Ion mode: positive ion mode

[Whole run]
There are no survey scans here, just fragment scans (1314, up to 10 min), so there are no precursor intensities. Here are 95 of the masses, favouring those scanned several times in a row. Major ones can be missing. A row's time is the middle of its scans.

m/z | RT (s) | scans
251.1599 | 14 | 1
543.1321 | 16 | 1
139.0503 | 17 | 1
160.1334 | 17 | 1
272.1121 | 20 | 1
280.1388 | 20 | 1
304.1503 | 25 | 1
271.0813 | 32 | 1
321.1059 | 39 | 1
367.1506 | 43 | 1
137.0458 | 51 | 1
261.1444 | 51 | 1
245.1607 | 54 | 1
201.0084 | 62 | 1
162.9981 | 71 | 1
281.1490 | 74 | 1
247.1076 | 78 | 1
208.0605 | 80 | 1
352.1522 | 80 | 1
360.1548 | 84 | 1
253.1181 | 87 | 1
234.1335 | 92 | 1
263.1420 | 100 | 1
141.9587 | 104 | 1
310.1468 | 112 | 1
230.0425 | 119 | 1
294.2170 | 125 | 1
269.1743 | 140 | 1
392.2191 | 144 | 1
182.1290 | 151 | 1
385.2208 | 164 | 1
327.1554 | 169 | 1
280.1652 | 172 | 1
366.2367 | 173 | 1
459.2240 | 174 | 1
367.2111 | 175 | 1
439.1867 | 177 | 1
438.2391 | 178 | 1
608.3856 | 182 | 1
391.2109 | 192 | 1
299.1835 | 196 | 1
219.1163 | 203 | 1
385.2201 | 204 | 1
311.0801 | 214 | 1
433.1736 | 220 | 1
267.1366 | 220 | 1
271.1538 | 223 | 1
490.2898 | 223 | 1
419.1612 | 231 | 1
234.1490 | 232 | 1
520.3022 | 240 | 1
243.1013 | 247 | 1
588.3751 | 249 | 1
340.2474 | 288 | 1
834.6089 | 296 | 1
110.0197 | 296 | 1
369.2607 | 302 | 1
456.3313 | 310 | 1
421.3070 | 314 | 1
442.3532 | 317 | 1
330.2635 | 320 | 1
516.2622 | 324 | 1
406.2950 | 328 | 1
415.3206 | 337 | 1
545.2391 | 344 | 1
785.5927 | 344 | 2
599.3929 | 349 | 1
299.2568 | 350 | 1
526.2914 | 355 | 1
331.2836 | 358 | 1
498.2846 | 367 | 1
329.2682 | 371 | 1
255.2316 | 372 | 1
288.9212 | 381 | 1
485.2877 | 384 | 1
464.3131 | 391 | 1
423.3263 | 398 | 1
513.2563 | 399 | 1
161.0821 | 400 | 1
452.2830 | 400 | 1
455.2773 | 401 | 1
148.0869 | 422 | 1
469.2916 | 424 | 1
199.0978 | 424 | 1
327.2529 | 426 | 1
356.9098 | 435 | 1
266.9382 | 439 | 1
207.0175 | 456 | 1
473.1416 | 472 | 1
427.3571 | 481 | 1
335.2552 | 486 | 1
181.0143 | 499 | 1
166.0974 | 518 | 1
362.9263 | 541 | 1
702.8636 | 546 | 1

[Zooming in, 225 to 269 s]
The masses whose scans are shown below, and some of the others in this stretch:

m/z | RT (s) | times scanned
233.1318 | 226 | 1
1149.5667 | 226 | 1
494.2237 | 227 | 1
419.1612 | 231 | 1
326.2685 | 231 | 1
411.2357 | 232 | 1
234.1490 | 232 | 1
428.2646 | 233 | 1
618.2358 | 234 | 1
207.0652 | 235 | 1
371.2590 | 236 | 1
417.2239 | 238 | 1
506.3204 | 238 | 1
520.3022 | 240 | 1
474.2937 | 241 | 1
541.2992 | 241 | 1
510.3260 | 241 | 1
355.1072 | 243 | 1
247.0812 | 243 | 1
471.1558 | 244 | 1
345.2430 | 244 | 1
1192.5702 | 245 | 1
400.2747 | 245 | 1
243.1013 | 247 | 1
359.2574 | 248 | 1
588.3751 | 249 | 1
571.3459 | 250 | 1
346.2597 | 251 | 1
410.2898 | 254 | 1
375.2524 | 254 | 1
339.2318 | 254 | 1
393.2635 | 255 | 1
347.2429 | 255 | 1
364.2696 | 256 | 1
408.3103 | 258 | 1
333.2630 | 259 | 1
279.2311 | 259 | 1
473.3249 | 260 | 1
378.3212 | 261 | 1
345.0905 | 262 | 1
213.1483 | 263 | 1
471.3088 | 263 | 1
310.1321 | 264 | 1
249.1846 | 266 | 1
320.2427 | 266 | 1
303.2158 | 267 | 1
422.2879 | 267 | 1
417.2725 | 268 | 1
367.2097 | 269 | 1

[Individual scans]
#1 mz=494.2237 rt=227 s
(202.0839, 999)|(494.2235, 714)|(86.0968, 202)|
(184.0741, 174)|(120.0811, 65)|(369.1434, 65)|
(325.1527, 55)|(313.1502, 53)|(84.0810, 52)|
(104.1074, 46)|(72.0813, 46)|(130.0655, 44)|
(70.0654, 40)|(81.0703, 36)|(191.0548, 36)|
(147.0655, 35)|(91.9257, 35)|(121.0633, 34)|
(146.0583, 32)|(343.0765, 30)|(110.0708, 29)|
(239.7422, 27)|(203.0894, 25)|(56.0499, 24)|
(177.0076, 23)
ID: Best ion formula, uncertain: C25H33N3NaO6+. Another ion of the same compound would help confirm this.
Fragment ions: 70.0654: C4H8N+; 72.0813: C4H10N+; 84.0810: C5H10N+; 86.0968: C5H12N+; 104.1074: C5H14NO+; 120.0811: C8H10N+; 130.0655: C9H8N+; 202.0839: C10H13NNaO2+; 325.1527: C17H22N2NaO3+; 494.2235: precursor

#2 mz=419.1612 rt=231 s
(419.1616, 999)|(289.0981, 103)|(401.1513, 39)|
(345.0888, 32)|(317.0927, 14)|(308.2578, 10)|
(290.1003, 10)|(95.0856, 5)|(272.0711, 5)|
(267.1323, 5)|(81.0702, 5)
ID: C19H28N2NaO5S+; most likely C19H28N2O5S as [M+Na]+. No structure assigned.
Structure candidates for C19H28N2O5S [M+Na]+, most likely first: CC(C)(CO)C(O)C(=O)NCCC(=O)NCCSC(=O)Cc1ccccc1 (in silico) 0.21; not listed 0.79
Fragment ions: 81.0702: C6H9+; 95.0856: C7H11+; 267.1323: C11H20N2NaO4+; 272.0711: C13H15NNaO2S+; 289.0981: C13H18N2NaO2S+; 317.0927: C14H18N2NaO3S+; 345.0888: C15H18N2NaO4S+ (C4H10O lost); 401.1513: C19H26N2NaO4S+ (H2O lost); 419.1616: precursor

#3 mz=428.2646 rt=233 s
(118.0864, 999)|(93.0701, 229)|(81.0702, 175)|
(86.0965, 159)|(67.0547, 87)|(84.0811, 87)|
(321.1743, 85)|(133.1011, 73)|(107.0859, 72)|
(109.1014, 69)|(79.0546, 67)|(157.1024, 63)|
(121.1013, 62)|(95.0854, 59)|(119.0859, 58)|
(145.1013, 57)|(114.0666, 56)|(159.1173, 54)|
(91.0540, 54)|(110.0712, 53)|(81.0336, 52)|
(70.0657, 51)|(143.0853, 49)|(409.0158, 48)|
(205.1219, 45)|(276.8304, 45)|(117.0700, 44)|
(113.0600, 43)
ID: Composition C22H38NO7+; not identified further. A better scan would help confirm this.
Fragment ions: 67.0547: C5H7+; 79.0546: C6H7+; 81.0336: C5H5O+; 81.0702: C6H9+; 91.0540: C7H7+; 93.0701: C7H9+; 95.0854: C7H11+; 107.0859: C8H11+; 109.1014: C8H13+; 113.0600: C6H9O2+; 117.0700: C9H9+; 119.0859: C9H11+; 121.1013: C9H13+; 133.1011: C10H13+; 143.0853: C11H11+; 145.1013: C11H13+; 159.1173: C12H15+; 205.1219: C13H17O2+

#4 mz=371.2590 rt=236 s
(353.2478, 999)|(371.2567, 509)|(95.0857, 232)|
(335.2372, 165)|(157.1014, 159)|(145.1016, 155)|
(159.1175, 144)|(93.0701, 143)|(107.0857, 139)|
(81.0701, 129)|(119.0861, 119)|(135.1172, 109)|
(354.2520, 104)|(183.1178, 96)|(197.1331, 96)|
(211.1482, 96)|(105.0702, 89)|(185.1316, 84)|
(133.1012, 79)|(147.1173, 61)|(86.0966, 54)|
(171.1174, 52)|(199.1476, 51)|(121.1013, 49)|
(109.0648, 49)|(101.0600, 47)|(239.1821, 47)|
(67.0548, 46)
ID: Level 3: related to the [M+H-2H2O]+ ion of Muricholic acid, CC(CCC(=O)O)C1CCC2C3C(O)C(O)C4CC(O)CCC4(C)C3CCC12C, with -H2 (-2.0157 Da). 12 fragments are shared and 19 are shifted. Ion formula C24H35O3+. The formula is firmer than the structure.
Fragment ions: 67.0548: C5H7+; 81.0701: C6H9+; 93.0701: C7H9+; 95.0857: C7H11+; 101.0600: C5H9O2+; 105.0702: C8H9+; 107.0857: C8H11+; 119.0861: C9H11+; 121.1013: C9H13+; 133.1012: C10H13+; 135.1172: C10H15+; 145.1016: C11H13+; 147.1173: C11H15+; 157.1014: C12H13+; 159.1175: C12H15+; 171.1174: C13H15+; 183.1178: C14H15+; 197.1331: C15H17+; 199.1476: C15H19+; 211.1482: C16H19+; 335.2372: C24H31O+ (2 H2O lost); 353.2478: C24H33O2+ (H2O lost); 371.2567: precursor

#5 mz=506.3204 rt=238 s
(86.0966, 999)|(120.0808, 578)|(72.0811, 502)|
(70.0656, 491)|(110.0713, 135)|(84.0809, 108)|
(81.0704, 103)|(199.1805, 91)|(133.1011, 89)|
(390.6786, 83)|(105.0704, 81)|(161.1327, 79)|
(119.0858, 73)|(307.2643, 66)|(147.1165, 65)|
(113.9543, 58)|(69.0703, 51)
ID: Low-mass fragments fit 161.1327 C12H17+, 147.1165 C11H15+, 133.1011 C10H13+, 120.0808 C8H10N+, 119.0858 C9H11+, 110.0713 C5H8N3+, 105.0704 C8H9+, 86.0966 C5H12N+, 84.0809 C5H10N+, 81.0704 C6H9+, 72.0811 C4H10N+, 70.0656 C4H8N+, 69.0703 C5H9+.

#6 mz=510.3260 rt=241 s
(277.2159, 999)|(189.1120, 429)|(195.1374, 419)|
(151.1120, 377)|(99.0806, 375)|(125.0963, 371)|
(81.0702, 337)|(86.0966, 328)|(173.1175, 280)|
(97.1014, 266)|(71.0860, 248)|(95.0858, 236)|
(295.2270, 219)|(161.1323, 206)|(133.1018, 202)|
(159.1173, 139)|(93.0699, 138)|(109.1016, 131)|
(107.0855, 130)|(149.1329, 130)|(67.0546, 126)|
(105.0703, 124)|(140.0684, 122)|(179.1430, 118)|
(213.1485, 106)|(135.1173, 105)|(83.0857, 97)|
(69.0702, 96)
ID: Composition C24H48NO10+; not identified further.
Fragment ions: 67.0546: C5H7+; 69.0702: C5H9+; 71.0860: C5H11+; 81.0702: C6H9+; 83.0857: C6H11+; 93.0699: C7H9+; 95.0858: C7H11+; 97.1014: C7H13+; 99.0806: C6H11O+; 105.0703: C8H9+; 107.0855: C8H11+; 109.1016: C8H13+; 125.0963: C8H13O+; 133.1018: C10H13+; 135.1173: C10H15+; 149.1329: C11H17+; 151.1120: C10H15O+; 159.1173: C12H15+; 161.1323: C12H17+; 173.1175: C9H17O3+; 179.1430: C12H19O+; 189.1120: C9H17O4+; 195.1374: C12H19O2+; 213.1485: C12H21O3+; 277.2159: C18H29O2+

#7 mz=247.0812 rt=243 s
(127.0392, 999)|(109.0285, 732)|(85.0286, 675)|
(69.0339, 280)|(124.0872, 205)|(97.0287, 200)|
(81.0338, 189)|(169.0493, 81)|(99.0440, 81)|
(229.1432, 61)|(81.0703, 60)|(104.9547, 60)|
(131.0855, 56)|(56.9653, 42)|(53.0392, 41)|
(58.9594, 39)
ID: Composition C10H15O7+; not identified further.
Fragment ions: 53.0392: C4H5+; 69.0339: C4H5O+; 81.0338: C5H5O+; 81.0703: C6H9+; 85.0286: C4H5O2+; 97.0287: C5H5O2+; 99.0440: C5H7O2+; 109.0285: C6H5O2+; 127.0392: C6H7O3+; 169.0493: C8H9O4+ (C2H6O3 lost)

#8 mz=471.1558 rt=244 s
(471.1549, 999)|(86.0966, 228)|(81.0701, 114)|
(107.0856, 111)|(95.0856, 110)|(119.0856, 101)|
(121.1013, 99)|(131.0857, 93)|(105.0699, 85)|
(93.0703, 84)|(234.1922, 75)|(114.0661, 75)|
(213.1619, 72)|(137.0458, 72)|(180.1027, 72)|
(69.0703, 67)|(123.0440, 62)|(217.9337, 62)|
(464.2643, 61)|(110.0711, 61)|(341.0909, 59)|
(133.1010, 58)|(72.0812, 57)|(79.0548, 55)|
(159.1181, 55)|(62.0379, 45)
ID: Low-mass fragments fit 137.0458 C5H5N4O+, 133.1010 C10H13+, 131.0857 C10H11+, 121.1013 C9H13+, 119.0856 C9H11+, 114.0661 C4H8N3O+, 110.0711 C5H8N3+, 107.0856 C8H11+, 105.0699 C8H9+, 95.0856 C7H11+, 93.0703 C7H9+, 86.0966 C5H12N+, 81.0701 C6H9+, 79.0548 C6H7+, 72.0812 C4H10N+, 69.0703 C5H9+.

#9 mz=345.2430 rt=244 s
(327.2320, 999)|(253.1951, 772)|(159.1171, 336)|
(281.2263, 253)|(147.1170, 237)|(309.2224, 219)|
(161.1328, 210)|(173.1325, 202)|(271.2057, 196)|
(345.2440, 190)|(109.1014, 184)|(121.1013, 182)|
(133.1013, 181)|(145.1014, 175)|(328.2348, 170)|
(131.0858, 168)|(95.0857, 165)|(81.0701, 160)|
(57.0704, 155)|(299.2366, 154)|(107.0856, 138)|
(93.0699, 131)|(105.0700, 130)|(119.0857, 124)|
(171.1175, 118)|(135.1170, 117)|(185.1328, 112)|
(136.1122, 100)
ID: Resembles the [M+H-H2O]+ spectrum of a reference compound (CC1(C(=O)O)CCCC2(C)C1CCC13CC(CCC21)C1(CO)OC31, m/z 317.2111); the precursor differs by +C2H4. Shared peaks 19, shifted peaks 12. Ion formula C22H33O3+. The scaffold is a hypothesis.
Fragment ions: 81.0701: C6H9+; 93.0699: C7H9+; 95.0857: C7H11+; 105.0700: C8H9+; 107.0856: C8H11+; 109.1014: C8H13+; 119.0857: C9H11+; 121.1013: C9H13+; 131.0858: C10H11+; 133.1013: C10H13+; 135.1170: C10H15+; 145.1014: C11H13+; 147.1170: C11H15+; 159.1171: C12H15+; 161.1328: C12H17+; 171.1175: C13H15+; 173.1325: C13H17+; 185.1328: C14H17+; 253.1951: C19H25+ (C3H8O3 lost); 271.2057: C19H27O+ (C3H6O2 lost); 281.2263: C21H29+ (CH2O2 + H2O lost); 299.2366: C21H31O+ (CH2O2 lost); 309.2224: C22H29O+ (2 H2O lost); 327.2320: C22H31O2+ (H2O lost); 345.2440: precursor

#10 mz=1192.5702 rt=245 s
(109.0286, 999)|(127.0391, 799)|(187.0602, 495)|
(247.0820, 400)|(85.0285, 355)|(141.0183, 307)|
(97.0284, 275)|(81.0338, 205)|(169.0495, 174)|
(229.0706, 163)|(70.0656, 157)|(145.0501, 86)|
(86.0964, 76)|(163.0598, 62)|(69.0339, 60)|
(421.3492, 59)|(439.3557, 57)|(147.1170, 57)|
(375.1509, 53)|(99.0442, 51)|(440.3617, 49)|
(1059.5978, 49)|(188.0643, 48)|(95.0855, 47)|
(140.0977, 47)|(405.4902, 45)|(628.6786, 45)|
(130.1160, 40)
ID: Low-mass fragments fit 147.1170 C11H15+, 127.0391 C6H7O3+, 109.0286 C6H5O2+, 99.0442 C5H7O2+, 97.0284 C5H5O2+, 86.0964 C5H12N+, 85.0285 C4H5O2+, 81.0338 C5H5O+, 70.0656 C4H8N+, 69.0339 C4H5O+.

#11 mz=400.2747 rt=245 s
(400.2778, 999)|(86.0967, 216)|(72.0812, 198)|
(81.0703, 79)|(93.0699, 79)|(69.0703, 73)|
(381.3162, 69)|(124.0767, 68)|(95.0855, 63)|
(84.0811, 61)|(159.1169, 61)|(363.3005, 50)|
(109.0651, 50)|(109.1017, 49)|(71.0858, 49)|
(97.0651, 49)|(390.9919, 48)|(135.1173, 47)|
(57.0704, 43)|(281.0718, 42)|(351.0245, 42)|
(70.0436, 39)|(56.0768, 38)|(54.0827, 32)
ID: Low-mass fragments fit 159.1169 C12H15+, 135.1173 C10H15+, 109.1017 C8H13+, 109.0651 C7H9O+, 97.0651 C6H9O+, 95.0855 C7H11+, 93.0699 C7H9+, 86.0967 C5H12N+, 84.0811 C5H10N+, 81.0703 C6H9+, 72.0812 C4H10N+, 71.0858 C5H11+, 69.0703 C5H9+, 57.0704 C4H9+.

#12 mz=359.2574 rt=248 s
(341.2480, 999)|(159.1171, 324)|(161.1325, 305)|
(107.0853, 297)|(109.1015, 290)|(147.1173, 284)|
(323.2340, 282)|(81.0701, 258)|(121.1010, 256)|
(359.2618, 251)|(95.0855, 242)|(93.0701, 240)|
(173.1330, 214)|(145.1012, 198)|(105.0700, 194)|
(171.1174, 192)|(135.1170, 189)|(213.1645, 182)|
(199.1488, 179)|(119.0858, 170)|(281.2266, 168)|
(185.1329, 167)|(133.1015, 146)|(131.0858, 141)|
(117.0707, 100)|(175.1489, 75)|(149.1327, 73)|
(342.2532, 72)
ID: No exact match. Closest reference: Deoxycholic acid, CC(CCC(=O)O)C1CCC2C3CCC4CC(O)CCC4(C)C3CC(O)C12C ([M+H-H2O]+ 375.2894), shifted by -16.0313 (-CH4). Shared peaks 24, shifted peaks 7. Ion formula C23H35O3+. The formula is firmer than the structure.
Fragment ions: 81.0701: C6H9+; 93.0701: C7H9+; 95.0855: C7H11+; 105.0700: C8H9+; 107.0853: C8H11+; 109.1015: C8H13+; 117.0707: C9H9+; 119.0858: C9H11+; 121.1010: C9H13+; 131.0858: C10H11+; 133.1015: C10H13+; 135.1170: C10H15+; 145.1012: C11H13+; 147.1173: C11H15+; 149.1327: C11H17+; 159.1171: C12H15+; 161.1325: C12H17+; 171.1174: C13H15+; 173.1330: C13H17+; 175.1489: C13H19+; 185.1329: C14H17+; 199.1488: C15H19+; 341.2480: C23H33O2+ (H2O lost); 359.2618: precursor

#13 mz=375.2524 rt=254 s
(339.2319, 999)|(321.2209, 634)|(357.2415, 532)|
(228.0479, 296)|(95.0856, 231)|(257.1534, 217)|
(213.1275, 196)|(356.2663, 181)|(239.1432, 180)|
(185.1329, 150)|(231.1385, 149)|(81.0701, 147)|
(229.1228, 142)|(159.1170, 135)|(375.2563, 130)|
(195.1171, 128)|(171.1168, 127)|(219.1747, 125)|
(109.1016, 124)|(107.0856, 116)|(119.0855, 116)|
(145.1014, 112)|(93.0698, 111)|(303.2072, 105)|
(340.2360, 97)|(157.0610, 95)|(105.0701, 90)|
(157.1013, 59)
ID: Composition C23H35O4+; not identified further. Likely class: Steroids and steroid derivatives.
Fragment ions: 81.0701: C6H9+; 93.0698: C7H9+; 95.0856: C7H11+; 105.0701: C8H9+; 107.0856: C8H11+; 109.1016: C8H13+; 119.0855: C9H11+; 145.1014: C11H13+; 157.1013: C12H13+; 159.1170: C12H15+; 171.1168: C13H15+; 185.1329: C14H17+; 195.1171: C15H15+; 213.1275: C15H17O+; 219.1747: C15H23O+; 229.1228: C15H17O2+; 231.1385: C15H19O2+; 257.1534: C17H21O2+; 321.2209: C23H29O+ (3 H2O lost); 339.2319: C23H31O2+ (2 H2O lost); 357.2415: C23H33O3+ (H2O lost); 375.2563: precursor

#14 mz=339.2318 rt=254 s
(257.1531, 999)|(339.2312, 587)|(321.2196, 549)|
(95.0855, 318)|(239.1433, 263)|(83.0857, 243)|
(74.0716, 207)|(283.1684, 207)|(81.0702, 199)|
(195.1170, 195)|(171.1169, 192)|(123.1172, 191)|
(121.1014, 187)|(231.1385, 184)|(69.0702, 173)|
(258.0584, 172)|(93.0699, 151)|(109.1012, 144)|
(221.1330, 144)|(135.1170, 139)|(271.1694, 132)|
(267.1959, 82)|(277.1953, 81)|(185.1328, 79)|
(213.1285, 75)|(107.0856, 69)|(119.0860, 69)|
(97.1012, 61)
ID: Composition C23H31O2+; not identified further.
Structure candidates for C23H34O4 [M+H-2H2O]+, most likely first: Calcitroate, C=C1C(=CC=C2CCCC3(C)C2CCC3C(C)CC(=O)O)CC(O)CC1O 0.11; CC(CC(=O)O)C1CCC2C3C(=O)CC4CC(=O)CCC4(C)C3CCC12C 0.07; CC12CCCCC1CC(=O)C1C2CC(=O)C2(C)C(CCCC(=O)O)CCC12 0.05; Digitoxigenin, CC12CCC(O)CC1CCC1C2CCC2(C)C(C3=CC(=O)OC3)CCC12O 0.05; not listed 0.72
Fragment ions: 69.0702: C5H9+; 81.0702: C6H9+; 83.0857: C6H11+; 93.0699: C7H9+; 95.0855: C7H11+; 97.1012: C7H13+; 107.0856: C8H11+; 109.1012: C8H13+; 119.0860: C9H11+; 121.1014: C9H13+; 123.1172: C9H15+; 135.1170: C10H15+; 171.1169: C13H15+; 185.1328: C14H17+; 195.1170: C15H15+; 213.1285: C15H17O+; 221.1330: C17H17+; 231.1385: C15H19O2+; 239.1433: C17H19O+; 257.1531: C17H21O2+ (C6H10 lost); 271.1694: C18H23O2+ (C5H8 lost); 277.1953: C21H25+ (C2H6O2 lost); 283.1684: C19H23O2+ (C4H8 lost); 339.2312: precursor

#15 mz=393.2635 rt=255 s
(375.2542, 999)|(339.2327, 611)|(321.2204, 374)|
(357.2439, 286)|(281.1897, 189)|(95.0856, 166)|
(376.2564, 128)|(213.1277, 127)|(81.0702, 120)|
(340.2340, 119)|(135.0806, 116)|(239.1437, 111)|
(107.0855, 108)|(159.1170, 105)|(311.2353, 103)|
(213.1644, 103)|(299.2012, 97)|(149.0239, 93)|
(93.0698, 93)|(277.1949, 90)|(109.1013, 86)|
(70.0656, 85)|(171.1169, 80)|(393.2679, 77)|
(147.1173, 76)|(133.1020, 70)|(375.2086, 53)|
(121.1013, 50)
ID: Composition C23H37O5+; not identified further.
Fragment ions: 81.0702: C6H9+; 93.0698: C7H9+; 95.0856: C7H11+; 107.0855: C8H11+; 109.1013: C8H13+; 121.1013: C9H13+; 133.1020: C10H13+; 135.0806: C9H11O+; 147.1173: C11H15+; 149.0239: C8H5O3+; 159.1170: C12H15+; 171.1169: C13H15+; 213.1277: C15H17O+; 213.1644: C16H21+; 277.1949: C21H25+; 281.1897: C20H25O+; 299.2012: C20H27O2+; 321.2204: C23H29O+; 339.2327: C23H31O2+ (3 H2O lost); 357.2439: C23H33O3+ (2 H2O lost); 375.2542: C23H35O4+ (H2O lost); 393.2679: precursor

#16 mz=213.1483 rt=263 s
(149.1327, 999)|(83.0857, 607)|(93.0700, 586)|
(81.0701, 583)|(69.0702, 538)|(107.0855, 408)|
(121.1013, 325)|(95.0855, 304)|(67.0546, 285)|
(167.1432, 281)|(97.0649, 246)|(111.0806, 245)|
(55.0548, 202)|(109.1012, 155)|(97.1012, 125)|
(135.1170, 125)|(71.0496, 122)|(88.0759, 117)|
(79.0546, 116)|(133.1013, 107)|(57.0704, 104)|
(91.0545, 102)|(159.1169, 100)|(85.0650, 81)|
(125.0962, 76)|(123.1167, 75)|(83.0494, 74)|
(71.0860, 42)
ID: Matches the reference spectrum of Dodecanedioic acid. Formula C12H22O4, ion [M+H-H2O]+, structure O=C(O)CCCCCCCCCCC(=O)O. Branching and double-bond position are not determined by this spectrum.
Fragment ions: 55.0548: C4H7+; 57.0704: C4H9+; 67.0546: C5H7+; 69.0702: C5H9+; 71.0496: C4H7O+; 71.0860: C5H11+; 79.0546: C6H7+; 81.0701: C6H9+; 83.0494: C5H7O+; 83.0857: C6H11+; 85.0650: C5H9O+; 91.0545: C7H7+; 93.0700: C7H9+; 95.0855: C7H11+; 97.0649: C6H9O+; 97.1012: C7H13+; 107.0855: C8H11+; 109.1012: C8H13+; 111.0806: C7H11O+; 121.1013: C9H13+ (C3H8O3 lost); 123.1167: C9H15+ (C3H6O3 lost); 125.0962: C8H13O+ (C4H8O2 lost); 133.1013: C10H13+; 135.1170: C10H15+ (C2H6O3 lost); 149.1327: C11H17+ (CH2O2 + H2O lost); 159.1169: C12H15+ (3 H2O lost); 167.1432: C11H19O+ (CH2O2 lost)

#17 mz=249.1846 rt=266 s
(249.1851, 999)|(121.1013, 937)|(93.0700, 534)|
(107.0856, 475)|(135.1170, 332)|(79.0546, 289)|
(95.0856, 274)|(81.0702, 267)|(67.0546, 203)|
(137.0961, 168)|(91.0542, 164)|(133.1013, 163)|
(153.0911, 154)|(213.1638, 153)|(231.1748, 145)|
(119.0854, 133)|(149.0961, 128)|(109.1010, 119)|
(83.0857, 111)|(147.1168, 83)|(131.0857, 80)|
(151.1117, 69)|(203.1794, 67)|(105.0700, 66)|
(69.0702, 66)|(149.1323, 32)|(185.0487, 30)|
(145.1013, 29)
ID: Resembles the [M+H-H2O]+ spectrum of FA 18:3;O (m/z 277.2162); the precursor differs by -C2H4. 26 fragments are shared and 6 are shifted. That gives C16H25O2+. The scaffold is a hypothesis.
Fragment ions: 67.0546: C5H7+; 69.0702: C5H9+; 79.0546: C6H7+; 81.0702: C6H9+; 83.0857: C6H11+; 91.0542: C7H7+; 93.0700: C7H9+; 95.0856: C7H11+; 105.0700: C8H9+; 107.0856: C8H11+; 109.1010: C8H13+; 119.0854: C9H11+; 121.1013: C9H13+; 131.0857: C10H11+; 133.1013: C10H13+; 135.1170: C10H15+; 137.0961: C9H13O+; 145.1013: C11H13+; 147.1168: C11H15+; 149.0961: C10H13O+; 149.1323: C11H17+; 213.1638: C16H21+ (2 H2O lost); 231.1748: C16H23O+ (H2O lost); 249.1851: precursor

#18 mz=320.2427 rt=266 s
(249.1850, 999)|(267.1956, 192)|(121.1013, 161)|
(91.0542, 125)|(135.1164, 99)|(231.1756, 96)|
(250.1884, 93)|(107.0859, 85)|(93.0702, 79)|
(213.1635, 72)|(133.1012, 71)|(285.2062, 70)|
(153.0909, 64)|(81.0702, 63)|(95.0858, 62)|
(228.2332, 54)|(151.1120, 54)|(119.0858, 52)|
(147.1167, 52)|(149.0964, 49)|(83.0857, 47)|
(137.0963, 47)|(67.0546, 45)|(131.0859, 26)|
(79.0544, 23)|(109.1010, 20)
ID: C16H34NO5+; most likely C16H30O5 as [M+NH4]+. No structure assigned.
Fragment ions: 67.0546: C5H7+; 81.0702: C6H9+; 83.0857: C6H11+; 91.0542: C7H7+; 93.0702: C7H9+; 95.0858: C7H11+; 107.0859: C8H11+; 119.0858: C9H11+; 121.1013: C9H13+; 133.1012: C10H13+; 135.1164: C10H15+; 137.0963: C9H13O+; 147.1167: C11H15+; 149.0964: C10H13O+; 151.1120: C10H15O+; 153.0909: C9H13O2+; 228.2332: C14H30NO+ (C2H4O4 lost); 231.1756: C16H23O+; 249.1850: C16H25O2+; 267.1956: C16H27O3+ (2 H2O + NH3 lost); 285.2062: C16H29O4+ (H2O + NH3 lost)

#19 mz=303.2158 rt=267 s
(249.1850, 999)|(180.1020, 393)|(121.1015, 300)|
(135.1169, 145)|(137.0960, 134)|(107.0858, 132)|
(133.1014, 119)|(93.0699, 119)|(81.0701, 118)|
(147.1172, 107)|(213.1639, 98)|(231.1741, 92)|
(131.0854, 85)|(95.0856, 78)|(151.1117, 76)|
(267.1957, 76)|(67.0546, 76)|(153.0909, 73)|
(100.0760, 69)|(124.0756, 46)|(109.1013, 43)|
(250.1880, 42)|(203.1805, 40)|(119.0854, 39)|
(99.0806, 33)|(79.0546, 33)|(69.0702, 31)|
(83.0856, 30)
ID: Elutes with scan 18, and the two masses fit one molecule, C16H30O5, as [M+NH4]+ there and [M+H]+ here. The ion is then C16H31O5+.
Fragment ions: 67.0546: C5H7+; 81.0701: C6H9+; 93.0699: C7H9+; 95.0856: C7H11+; 107.0858: C8H11+; 109.1013: C8H13+; 121.1015: C9H13+; 131.0854: C10H11+; 133.1014: C10H13+; 135.1169: C10H15+; 137.0960: C9H13O+; 147.1172: C11H15+; 151.1117: C10H15O+; 153.0909: C9H13O2+; 203.1805: C15H23+; 213.1639: C16H21+; 231.1741: C16H23O+; 249.1850: C16H25O2+ (3 H2O lost); 267.1957: C16H27O3+ (2 H2O lost)

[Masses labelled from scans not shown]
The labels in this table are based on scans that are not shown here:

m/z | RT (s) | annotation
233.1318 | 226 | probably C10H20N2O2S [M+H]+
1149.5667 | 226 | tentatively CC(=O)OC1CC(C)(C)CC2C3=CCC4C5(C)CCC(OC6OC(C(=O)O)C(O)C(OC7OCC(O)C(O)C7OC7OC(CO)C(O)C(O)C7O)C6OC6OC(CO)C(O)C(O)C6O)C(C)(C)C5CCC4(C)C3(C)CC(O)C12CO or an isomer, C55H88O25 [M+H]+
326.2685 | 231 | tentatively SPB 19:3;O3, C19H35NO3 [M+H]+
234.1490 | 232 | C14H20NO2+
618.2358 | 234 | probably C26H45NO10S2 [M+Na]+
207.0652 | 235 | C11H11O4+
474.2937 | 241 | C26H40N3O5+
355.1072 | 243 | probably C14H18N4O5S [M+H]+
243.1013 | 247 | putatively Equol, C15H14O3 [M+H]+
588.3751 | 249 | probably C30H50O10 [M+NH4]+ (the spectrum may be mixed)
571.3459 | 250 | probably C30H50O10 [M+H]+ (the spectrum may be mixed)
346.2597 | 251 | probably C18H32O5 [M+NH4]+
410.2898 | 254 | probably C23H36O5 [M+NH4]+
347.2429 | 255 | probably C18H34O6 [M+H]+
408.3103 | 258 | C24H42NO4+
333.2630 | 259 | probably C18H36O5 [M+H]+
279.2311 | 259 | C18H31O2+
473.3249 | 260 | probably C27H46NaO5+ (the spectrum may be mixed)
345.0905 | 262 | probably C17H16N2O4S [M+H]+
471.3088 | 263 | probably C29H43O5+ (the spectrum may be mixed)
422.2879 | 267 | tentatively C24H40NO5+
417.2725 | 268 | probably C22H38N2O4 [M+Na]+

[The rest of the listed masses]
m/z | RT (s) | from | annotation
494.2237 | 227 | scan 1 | tentatively C25H33N3NaO6+
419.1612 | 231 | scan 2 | probably C19H28N2O5S [M+Na]+
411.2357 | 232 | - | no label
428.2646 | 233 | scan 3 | probably C22H38NO7+
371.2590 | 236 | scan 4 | C24H35O3+
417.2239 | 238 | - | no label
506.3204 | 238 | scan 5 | no label
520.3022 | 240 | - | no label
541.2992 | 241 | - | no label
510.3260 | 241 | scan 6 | C24H48NO10+
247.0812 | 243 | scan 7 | C10H15O7+
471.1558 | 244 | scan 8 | no label
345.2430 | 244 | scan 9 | C22H33O3+
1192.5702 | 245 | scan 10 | no label
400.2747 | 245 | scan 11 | no label
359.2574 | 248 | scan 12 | C23H35O3+
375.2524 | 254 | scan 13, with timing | probably [M+H-H2O]+ of the molecule that gives 410.2898 (C23H36O5)
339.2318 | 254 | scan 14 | C23H31O2+
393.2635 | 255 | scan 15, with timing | probably [M+H]+ of the molecule that gives 410.2898 (C23H36O5)
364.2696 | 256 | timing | probably [M+NH4]+ of the molecule that gives 347.2429 (C18H34O6)
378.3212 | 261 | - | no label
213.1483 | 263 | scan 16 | putatively Dodecanedioic acid or an isomer, C12H22O4 [M+H-H2O]+
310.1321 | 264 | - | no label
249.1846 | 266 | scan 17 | C16H25O2+
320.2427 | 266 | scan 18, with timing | probably [M+NH4]+ of the molecule that gives 303.2158 (C16H30O5)
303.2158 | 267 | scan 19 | probably C16H30O5 [M+H]+
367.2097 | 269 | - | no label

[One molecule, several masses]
- At 254 s, 3 masses probably come from one molecule, C23H36O5: 410.2898 [M+NH4]+, 393.2635 [M+H]+ and 375.2524 [M+H-H2O]+.
- At 255 s, 2 masses probably come from one molecule, C18H34O6: 347.2429 [M+H]+ and 364.2696 [M+NH4]+.
- At 267 s, 2 masses probably come from one molecule, C16H30O5: 303.2158 [M+H]+ and 320.2427 [M+NH4]+.